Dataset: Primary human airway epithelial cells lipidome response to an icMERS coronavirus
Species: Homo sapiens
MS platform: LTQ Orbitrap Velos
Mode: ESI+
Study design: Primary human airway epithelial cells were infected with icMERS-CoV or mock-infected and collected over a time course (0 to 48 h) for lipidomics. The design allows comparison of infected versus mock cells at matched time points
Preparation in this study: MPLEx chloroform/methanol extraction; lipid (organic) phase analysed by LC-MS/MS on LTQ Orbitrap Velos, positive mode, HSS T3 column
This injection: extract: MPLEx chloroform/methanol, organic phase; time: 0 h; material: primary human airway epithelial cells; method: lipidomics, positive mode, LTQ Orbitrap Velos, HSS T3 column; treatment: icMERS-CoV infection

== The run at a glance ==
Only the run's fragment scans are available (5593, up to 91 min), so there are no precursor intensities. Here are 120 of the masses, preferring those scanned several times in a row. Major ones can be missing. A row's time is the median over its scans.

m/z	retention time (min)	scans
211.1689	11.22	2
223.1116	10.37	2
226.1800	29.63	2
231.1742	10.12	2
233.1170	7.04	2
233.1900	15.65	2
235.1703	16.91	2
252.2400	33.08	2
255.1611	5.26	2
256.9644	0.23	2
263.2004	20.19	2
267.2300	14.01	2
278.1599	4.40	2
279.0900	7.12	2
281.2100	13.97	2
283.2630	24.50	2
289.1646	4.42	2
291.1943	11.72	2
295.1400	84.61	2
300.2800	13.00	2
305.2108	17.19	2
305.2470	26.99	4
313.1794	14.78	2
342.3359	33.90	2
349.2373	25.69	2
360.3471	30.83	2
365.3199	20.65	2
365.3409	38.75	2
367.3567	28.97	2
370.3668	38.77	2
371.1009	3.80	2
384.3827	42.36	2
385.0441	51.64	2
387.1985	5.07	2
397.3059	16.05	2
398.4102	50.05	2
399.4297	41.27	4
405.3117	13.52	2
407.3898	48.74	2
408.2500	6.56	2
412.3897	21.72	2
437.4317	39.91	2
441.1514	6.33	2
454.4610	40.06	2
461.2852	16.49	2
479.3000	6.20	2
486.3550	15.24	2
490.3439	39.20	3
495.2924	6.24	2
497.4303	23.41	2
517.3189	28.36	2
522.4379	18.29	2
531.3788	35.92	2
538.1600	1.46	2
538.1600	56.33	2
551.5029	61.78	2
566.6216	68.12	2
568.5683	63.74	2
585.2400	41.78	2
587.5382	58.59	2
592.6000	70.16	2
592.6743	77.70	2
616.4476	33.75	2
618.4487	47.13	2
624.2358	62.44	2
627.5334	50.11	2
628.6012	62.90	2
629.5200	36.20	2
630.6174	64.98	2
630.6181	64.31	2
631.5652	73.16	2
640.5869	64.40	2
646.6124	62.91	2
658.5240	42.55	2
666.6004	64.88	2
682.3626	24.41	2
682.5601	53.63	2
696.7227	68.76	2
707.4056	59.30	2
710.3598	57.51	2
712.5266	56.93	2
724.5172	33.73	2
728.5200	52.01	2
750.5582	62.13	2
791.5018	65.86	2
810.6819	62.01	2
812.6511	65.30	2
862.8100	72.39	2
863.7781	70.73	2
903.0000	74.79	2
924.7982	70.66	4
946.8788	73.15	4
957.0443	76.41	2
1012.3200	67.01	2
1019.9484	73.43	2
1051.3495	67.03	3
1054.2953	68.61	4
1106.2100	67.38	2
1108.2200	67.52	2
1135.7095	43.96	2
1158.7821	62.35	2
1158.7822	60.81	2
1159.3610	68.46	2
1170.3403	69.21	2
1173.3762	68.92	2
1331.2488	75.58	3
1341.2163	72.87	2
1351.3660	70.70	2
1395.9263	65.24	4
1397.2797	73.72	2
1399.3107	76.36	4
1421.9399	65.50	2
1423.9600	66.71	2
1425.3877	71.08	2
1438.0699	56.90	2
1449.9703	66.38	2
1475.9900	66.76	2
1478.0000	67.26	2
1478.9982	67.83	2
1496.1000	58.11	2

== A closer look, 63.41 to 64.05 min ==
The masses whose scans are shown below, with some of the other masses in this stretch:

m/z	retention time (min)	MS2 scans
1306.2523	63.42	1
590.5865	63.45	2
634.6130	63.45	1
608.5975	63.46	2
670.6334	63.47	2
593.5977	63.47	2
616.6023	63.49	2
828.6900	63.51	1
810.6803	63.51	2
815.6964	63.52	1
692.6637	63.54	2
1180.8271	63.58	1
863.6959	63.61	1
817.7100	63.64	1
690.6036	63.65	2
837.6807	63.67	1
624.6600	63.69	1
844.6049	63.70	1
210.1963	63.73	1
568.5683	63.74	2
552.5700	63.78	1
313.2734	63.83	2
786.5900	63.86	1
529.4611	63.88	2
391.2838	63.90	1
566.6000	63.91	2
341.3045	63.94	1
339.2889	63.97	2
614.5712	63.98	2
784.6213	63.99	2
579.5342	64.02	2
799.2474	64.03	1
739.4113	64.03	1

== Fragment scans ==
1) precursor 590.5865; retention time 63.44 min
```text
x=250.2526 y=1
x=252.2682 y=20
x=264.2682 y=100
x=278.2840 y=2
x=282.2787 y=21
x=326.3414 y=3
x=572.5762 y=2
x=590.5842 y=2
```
Fragments are those of a ceramide. Mass fits Cer 18:1;O2/21:0, C39H77NO3, as [M+H-H2O]+.
Assigned peaks:
  252.2682 C17H34N+
  264.2682 C18H34N+
  282.2787 C18H36NO+
  590.5842 C39H76NO2+ (precursor)

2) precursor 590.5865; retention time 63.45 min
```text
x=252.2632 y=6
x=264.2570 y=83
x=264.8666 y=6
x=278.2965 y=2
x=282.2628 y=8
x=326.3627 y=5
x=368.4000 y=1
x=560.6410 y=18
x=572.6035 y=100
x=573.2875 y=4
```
Ion formula probably C39H76NO2+. Some main peaks are unassigned, so the spectrum may be mixed.

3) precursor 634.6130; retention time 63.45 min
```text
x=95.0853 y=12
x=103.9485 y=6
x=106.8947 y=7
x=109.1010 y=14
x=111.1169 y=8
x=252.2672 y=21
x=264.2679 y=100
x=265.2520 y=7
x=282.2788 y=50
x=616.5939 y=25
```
The fragments point to ceramide: Cer 18:1;O2/23:1, C41H79NO3, [M+H]+.
Assigned peaks:
  95.0853 C7H11+
  109.1010 C8H13+
  111.1169 C8H15+
  252.2672 C17H34N+
  264.2679 C18H34N+
  265.2520 C18H33O+
  282.2788 C18H36NO+

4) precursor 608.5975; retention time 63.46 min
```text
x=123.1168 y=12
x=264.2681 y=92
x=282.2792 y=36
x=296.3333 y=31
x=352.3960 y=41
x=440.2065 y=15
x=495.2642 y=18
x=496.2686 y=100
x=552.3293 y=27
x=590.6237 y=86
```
Cer 18:1;O2/21:0, C39H77NO3, [M+H]+; ceramide by its class-specific fragments.
Assigned peaks:
  123.1168 C9H15+
  264.2681 C18H34N+
  282.2792 C18H36NO+

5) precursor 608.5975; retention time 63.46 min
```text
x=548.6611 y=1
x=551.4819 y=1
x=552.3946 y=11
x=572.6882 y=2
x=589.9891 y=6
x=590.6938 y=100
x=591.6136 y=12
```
The ion is C39H78NO3+. A better scan would help confirm this. Some main peaks are unassigned, so the spectrum may be mixed.

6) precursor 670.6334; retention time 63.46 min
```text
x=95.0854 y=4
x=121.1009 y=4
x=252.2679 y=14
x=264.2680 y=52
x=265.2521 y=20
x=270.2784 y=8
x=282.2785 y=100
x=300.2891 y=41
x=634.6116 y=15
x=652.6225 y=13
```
The ion is C41H84NO5+. Confidence 1.00.
Assigned peaks:
  95.0854 C7H11+
  252.2679 C17H34N+
  264.2680 C18H34N+
  265.2521 C18H33O+
  270.2784 C17H36NO+
  282.2785 C18H36NO+
  300.2891 C18H38NO2+
  634.6116 C41H80NO3+ (loss of 2 H2O)
  652.6225 C41H82NO4+ (loss of H2O)

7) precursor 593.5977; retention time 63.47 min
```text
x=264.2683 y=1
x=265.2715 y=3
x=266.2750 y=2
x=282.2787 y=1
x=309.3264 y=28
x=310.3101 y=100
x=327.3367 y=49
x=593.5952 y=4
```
Likely CCCCCCCCCCCCCCCCCC(=O)NCCNC(=O)CCCCCCCCCCCCCCCCC or a close isomer (C38H76N2O2, [M+H]+). Confidence 0.75. Class: Fatty Acyls.
Assigned peaks:
  309.3264 C20H41N2+
  310.3101 C20H40NO+
  327.3367 C20H43N2O+
  593.5952 C38H77N2O2+ (precursor)

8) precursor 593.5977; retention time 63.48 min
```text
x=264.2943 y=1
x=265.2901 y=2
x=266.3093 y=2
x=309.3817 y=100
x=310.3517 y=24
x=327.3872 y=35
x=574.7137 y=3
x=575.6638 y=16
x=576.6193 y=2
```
The ion is C38H77N2O2+. A better scan would help confirm this. Some main peaks are unassigned, so the spectrum may be mixed.

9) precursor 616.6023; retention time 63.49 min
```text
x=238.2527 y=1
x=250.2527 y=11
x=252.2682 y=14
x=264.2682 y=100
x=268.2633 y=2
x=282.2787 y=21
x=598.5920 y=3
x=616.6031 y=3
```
Comes out with scan 3, and together they fit one molecule, C41H79NO3, as [M+H]+ there and [M+H-H2O]+ here. Lipid: Cer 18:1;O2/23:1 (C41H79NO3, [M+H-H2O]+).
Assigned peaks:
  250.2527 C17H32N+
  252.2682 C17H34N+
  264.2682 C18H34N+
  282.2787 C18H36NO+
  616.6031 C41H78NO2+ (precursor)

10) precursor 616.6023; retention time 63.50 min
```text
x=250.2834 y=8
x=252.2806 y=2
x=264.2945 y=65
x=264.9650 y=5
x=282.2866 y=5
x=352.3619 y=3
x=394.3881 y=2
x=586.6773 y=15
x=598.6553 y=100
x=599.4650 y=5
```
Appears at about the same time as scan 3, and the two masses fit one molecule, C41H79NO3, as [M+H]+ there and [M+H-H2O]+ here. The ion is then C41H78NO2+.

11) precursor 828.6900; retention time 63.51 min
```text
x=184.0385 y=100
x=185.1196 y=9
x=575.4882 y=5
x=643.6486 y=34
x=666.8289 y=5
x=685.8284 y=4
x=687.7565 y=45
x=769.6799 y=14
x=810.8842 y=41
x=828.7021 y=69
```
Ion formula probably C48H94NO9+. Another ion of the same compound would help confirm this.

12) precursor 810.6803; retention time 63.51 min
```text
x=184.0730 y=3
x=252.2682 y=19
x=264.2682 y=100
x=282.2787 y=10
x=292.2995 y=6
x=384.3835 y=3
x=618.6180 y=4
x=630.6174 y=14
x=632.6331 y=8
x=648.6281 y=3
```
HexCer 18:1;O2/24:1, C48H91NO8, [M+H]+; hexosylceramide by its class-specific fragments. Double-bond positions are not determined.
Assigned peaks:
  252.2682 C17H34N+
  264.2682 C18H34N+
  282.2787 C18H36NO+
  292.2995 C20H38N+
  630.6174 C42H80NO2+
  632.6331 C42H82NO2+

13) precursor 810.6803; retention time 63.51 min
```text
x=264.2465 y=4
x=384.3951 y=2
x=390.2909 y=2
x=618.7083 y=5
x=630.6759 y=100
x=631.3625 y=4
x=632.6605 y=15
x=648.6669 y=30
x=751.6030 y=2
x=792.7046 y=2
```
The ion is C48H92NO8+. A better scan would help confirm this.

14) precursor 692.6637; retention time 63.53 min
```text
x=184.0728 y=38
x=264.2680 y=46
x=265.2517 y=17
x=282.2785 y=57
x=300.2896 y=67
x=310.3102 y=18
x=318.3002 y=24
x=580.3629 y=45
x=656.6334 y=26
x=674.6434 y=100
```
Reads as inorganic or metal-containing ion. A better scan would help confirm this. Confidence 0.78.

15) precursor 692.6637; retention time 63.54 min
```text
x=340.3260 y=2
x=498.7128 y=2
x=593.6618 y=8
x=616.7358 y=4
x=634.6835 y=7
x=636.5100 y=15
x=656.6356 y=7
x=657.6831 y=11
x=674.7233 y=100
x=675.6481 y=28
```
Reads as inorganic or metal-containing ion. Confidence 0.80.

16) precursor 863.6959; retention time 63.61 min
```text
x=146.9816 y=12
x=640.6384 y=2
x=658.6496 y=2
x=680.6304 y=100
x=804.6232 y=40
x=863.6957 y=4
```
Ion C49H97N2NaO6P+, likely [M+Na]+ of C49H97N2O6P; structure open. Confidence 0.98.
Assigned peaks:
  146.9816 C2H5NaO4P+
  804.6232 C46H88NNaO6P+ (loss of C3H9N)
  863.6957 C49H97N2NaO6P+ (precursor)

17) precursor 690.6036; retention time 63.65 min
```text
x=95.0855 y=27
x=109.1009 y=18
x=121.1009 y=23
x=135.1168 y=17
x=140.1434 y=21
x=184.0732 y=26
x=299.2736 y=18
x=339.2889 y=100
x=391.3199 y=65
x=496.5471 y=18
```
The ion is C43H80NO5+. Confidence 1.00.
Assigned peaks:
  95.0855 C7H11+
  109.1009 C8H13+
  121.1009 C9H13+
  135.1168 C10H15+
  299.2736 C22H35+
  339.2889 C21H39O3+
  391.3199 C25H43O3+

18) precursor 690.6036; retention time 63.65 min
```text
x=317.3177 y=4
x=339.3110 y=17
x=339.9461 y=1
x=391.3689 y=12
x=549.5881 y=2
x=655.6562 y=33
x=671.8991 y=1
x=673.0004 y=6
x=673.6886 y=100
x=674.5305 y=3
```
The ion is C43H80NO5+. A better scan would help confirm this. Some main peaks are unassigned, so the spectrum may be mixed.

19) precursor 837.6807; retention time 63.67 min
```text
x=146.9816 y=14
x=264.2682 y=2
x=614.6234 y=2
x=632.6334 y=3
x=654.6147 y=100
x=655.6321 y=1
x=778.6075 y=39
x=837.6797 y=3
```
Likely the lipid SM 42:1;O2 (C47H95N2O6P, [M+Na]+). Confidence 0.83.
Assigned peaks:
  146.9816 C2H5NaO4P+
  778.6075 C44H86NNaO6P+ (loss of C3H9N)
  837.6797 C47H95N2NaO6P+ (precursor)

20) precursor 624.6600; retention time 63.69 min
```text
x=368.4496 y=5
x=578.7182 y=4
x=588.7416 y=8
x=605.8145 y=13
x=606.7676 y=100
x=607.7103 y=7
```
Reads as inorganic or metal-containing ion. Confidence 0.65.

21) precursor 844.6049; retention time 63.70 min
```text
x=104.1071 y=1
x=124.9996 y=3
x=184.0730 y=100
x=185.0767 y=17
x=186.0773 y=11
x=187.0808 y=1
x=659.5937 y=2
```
Ion C46H87NO10P+, likely [M+H]+ of C46H86NO10P; structure open. Confidence 0.97.
Assigned peaks:
  184.0730 C5H15NO4P+

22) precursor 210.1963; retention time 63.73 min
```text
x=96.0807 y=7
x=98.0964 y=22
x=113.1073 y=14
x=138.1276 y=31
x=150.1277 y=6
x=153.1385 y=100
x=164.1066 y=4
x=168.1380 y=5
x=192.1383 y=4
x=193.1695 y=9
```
Ion C12H24N3+, likely [M+H]+ of C12H23N3; structure open. Confidence 0.85.
Assigned peaks:
  96.0807 C6H10N+
  98.0964 C6H12N+
  113.1073 C6H13N2+ (loss of C6H11N)
  138.1276 C9H16N+ (loss of C3H8N2)
  150.1277 C10H16N+ (loss of C2H8N2)
  153.1385 C9H17N2+ (loss of C3H7N)
  193.1695 C12H21N2+ (loss of NH3)

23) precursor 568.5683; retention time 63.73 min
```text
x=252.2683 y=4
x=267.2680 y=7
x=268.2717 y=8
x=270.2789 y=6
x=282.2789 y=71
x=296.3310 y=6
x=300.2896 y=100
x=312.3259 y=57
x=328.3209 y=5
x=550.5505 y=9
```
Likely the lipid Cer 36:0;O2 (C36H73NO3, [M+H]+). Confidence 0.79.
Assigned peaks:
  252.2683 C17H34N+
  267.2680 C18H35O+
  270.2789 C17H36NO+
  282.2789 C18H36NO+
  296.3310 C20H42N+
  300.2896 C18H38NO2+
  312.3259 C20H42NO+
  328.3209 C20H42NO2+

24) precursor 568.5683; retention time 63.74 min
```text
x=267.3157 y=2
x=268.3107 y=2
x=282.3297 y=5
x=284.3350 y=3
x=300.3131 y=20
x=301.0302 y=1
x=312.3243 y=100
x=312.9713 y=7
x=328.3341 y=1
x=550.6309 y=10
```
Ion formula probably C36H74NO3+. A better scan would help confirm this. Confidence 0.68.
Assigned peaks:
  312.3243 C20H42NO+

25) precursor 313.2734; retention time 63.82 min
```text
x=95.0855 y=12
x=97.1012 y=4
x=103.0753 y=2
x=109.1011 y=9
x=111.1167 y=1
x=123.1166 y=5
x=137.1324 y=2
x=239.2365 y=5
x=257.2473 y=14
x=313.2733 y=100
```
The ion is C19H37O3+. Confidence 1.00.
Assigned peaks:
  95.0855 C7H11+
  97.1012 C7H13+
  103.0753 C5H11O2+
  109.1011 C8H13+
  111.1167 C8H15+
  123.1166 C9H15+
  137.1324 C10H17+
  239.2365 C16H31O+ (loss of C3H6O2)
  257.2473 C16H33O2+ (loss of C3H4O)
  313.2733 C19H37O3+ (precursor)

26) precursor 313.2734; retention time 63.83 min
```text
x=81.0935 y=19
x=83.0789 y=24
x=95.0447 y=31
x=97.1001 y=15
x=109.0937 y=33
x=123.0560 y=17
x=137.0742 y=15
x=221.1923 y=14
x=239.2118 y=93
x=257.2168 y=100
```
The ion is C19H37O3+. A better scan would help confirm this. Some main peaks are unassigned, so the spectrum may be mixed.

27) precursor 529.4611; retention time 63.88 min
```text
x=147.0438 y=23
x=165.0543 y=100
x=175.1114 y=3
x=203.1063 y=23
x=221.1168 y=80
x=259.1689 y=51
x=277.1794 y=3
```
[M+H]+ of C35H60O3; a weak lead is CCCCCCCCCCCCCCCCCCOC(=O)C=Cc1cc(C(C)(C)C)c(O)c(C(C)(C)C)c1 or something close to it. Confidence 0.70. Class: Fatty Acyls.
Assigned peaks:
  147.0438 C9H7O2+
  165.0543 C9H9O3+
  203.1063 C13H15O2+
  221.1168 C13H17O3+
  259.1689 C17H23O2+

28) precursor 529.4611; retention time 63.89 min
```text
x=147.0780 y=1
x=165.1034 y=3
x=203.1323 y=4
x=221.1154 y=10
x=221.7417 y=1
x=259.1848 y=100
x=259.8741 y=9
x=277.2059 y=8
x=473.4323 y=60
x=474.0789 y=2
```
The ion is C35H61O3+. A better scan would help confirm this. Some main peaks are unassigned, so the spectrum may be mixed.

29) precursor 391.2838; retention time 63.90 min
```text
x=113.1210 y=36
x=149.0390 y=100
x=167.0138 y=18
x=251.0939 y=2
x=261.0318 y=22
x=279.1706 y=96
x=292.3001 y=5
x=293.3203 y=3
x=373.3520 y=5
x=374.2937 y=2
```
Reads as siloxane background ion. Confidence 0.95.

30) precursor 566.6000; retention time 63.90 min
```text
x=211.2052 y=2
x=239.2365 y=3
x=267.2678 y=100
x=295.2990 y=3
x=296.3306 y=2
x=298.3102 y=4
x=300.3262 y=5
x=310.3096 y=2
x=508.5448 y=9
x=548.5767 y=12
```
Candidate ion formulas, none certain: C36H76N3O+ 0.10.

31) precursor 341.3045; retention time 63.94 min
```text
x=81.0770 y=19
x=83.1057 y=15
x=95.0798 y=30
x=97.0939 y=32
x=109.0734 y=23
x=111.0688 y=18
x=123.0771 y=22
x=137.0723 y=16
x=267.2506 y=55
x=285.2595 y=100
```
The ion is C21H41O3+. A better scan would help confirm this. Some main peaks are unassigned, so the spectrum may be mixed.

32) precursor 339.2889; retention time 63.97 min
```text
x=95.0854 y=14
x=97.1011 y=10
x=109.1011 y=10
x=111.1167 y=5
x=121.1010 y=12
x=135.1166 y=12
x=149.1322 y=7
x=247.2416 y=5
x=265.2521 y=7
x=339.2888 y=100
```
Ion C21H39O3+, likely [M+H-H2O]+ of C21H40O4; structure open. Confidence 0.84.
Assigned peaks:
  95.0854 C7H11+
  97.1011 C7H13+
  109.1011 C8H13+
  111.1167 C8H15+
  121.1010 C9H13+
  135.1166 C10H15+
  149.1322 C11H17+
  247.2416 C18H31+ (loss of C3H8O3)
  265.2521 C18H33O+ (loss of C3H6O2)
  339.2888 C21H39O3+ (precursor)

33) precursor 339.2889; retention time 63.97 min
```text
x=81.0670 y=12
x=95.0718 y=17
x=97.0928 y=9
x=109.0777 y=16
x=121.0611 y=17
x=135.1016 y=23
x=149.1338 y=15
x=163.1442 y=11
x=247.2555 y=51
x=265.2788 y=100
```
The ion is C21H39O3+. A better scan would help confirm this. Some main peaks are unassigned, so the spectrum may be mixed.

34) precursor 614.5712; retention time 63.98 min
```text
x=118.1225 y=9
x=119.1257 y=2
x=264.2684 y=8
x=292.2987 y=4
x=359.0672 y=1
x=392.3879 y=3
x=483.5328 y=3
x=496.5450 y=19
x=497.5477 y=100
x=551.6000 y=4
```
Ion formula probably C37H76NO5+. The call may need more than this one scan.

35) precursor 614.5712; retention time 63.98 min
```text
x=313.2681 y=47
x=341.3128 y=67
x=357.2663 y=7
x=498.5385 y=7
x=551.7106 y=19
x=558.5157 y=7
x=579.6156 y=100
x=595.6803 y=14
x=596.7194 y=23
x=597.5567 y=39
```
Ion formula probably C37H76NO5+. Some main peaks are unassigned, so the spectrum may be mixed.

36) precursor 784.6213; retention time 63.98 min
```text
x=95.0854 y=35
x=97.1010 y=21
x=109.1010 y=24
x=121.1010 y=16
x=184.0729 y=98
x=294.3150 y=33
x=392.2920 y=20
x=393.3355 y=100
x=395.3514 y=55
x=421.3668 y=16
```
The ion is C45H87NO7P+. Confidence 0.97.
Assigned peaks:
  95.0854 C7H11+
  97.1010 C7H13+
  109.1010 C8H13+
  121.1010 C9H13+
  184.0729 C5H15NO4P+
  294.3150 C20H40N+
  392.2920 C20H43NO4P+
  393.3355 C25H45O3+
  395.3514 C25H47O3+
  421.3668 C27H49O3+

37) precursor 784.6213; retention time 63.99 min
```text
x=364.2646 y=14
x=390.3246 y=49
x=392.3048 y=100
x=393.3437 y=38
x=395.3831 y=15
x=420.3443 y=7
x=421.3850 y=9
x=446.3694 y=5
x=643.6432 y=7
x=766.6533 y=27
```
Ion C45H87NO7P+, likely [M+H-H2O]+ of C45H88NO8P; structure open. Confidence 0.76.
Assigned peaks:
  364.2646 C25H34NO+

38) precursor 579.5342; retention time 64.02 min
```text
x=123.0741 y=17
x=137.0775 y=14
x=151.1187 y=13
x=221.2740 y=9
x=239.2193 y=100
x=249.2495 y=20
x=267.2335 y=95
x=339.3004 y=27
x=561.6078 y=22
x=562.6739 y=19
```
The ion is C37H71O4+. A better scan would help confirm this.

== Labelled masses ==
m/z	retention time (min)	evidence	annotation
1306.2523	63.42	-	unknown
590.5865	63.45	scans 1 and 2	Cer 18:1;O2/21:0, C39H77NO3 [M+H-H2O]+
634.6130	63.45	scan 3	Cer 18:1;O2/23:1, C41H79NO3 [M+H]+
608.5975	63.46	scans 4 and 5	Cer 18:1;O2/21:0, C39H77NO3 [M+H]+
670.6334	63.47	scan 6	C41H84NO5+
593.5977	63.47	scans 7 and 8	likely CCCCCCCCCCCCCCCCCC(=O)NCCNC(=O)CCCCCCCCCCCCCCCCC or an isomer, C38H76N2O2 [M+H]+, usually a lab contaminant
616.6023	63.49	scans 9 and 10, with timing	probably [M+H-H2O]+ of the molecule that gives 634.6130 (Cer 18:1;O2/23:1)
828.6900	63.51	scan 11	tentatively C48H94NO9+
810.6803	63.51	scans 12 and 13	HexCer 18:1;O2/24:1, C48H91NO8 [M+H]+
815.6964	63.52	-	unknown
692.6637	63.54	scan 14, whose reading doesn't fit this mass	unknown
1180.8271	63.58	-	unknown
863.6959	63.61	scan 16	probably C49H97N2O6P [M+Na]+
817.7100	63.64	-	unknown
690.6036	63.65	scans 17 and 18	C43H80NO5+
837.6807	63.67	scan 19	likely SM 42:1;O2, C47H95N2O6P [M+Na]+
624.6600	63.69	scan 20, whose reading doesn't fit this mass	unknown
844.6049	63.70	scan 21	probably C46H86NO10P [M+H]+
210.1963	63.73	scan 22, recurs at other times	probably C12H23N3 [M+H]+ (perhaps background, or a peak's tail)
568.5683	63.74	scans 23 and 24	likely Cer 36:0;O2, C36H73NO3 [M+H]+
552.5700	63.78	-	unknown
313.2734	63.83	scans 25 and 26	C19H37O3+
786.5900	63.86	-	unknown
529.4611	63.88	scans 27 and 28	tentatively CCCCCCCCCCCCCCCCCCOC(=O)C=Cc1cc(C(C)(C)C)c(O)c(C(C)(C)C)c1 or an isomer, C35H60O3 [M+H]+, usually a lab contaminant
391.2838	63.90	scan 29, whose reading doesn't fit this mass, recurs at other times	unknown (perhaps background, or a peak's tail)
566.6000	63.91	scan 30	unknown
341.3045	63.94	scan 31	probably C21H41O3+ (the spectrum may be mixed)
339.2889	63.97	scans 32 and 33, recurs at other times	probably C21H40O4 [M+H-H2O]+ (perhaps background, or a peak's tail)
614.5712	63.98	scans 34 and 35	tentatively C37H76NO5+
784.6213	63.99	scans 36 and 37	probably C45H88NO8P [M+H-H2O]+
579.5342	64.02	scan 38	probably C37H71O4+
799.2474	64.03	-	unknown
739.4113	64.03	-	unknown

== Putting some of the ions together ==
- At 63.45 min, 2 masses probably come from one molecule, Cer 18:1;O2/23:1 (C41H79NO3): 634.6130 [M+H]+ and 616.6023 [M+H-H2O]+.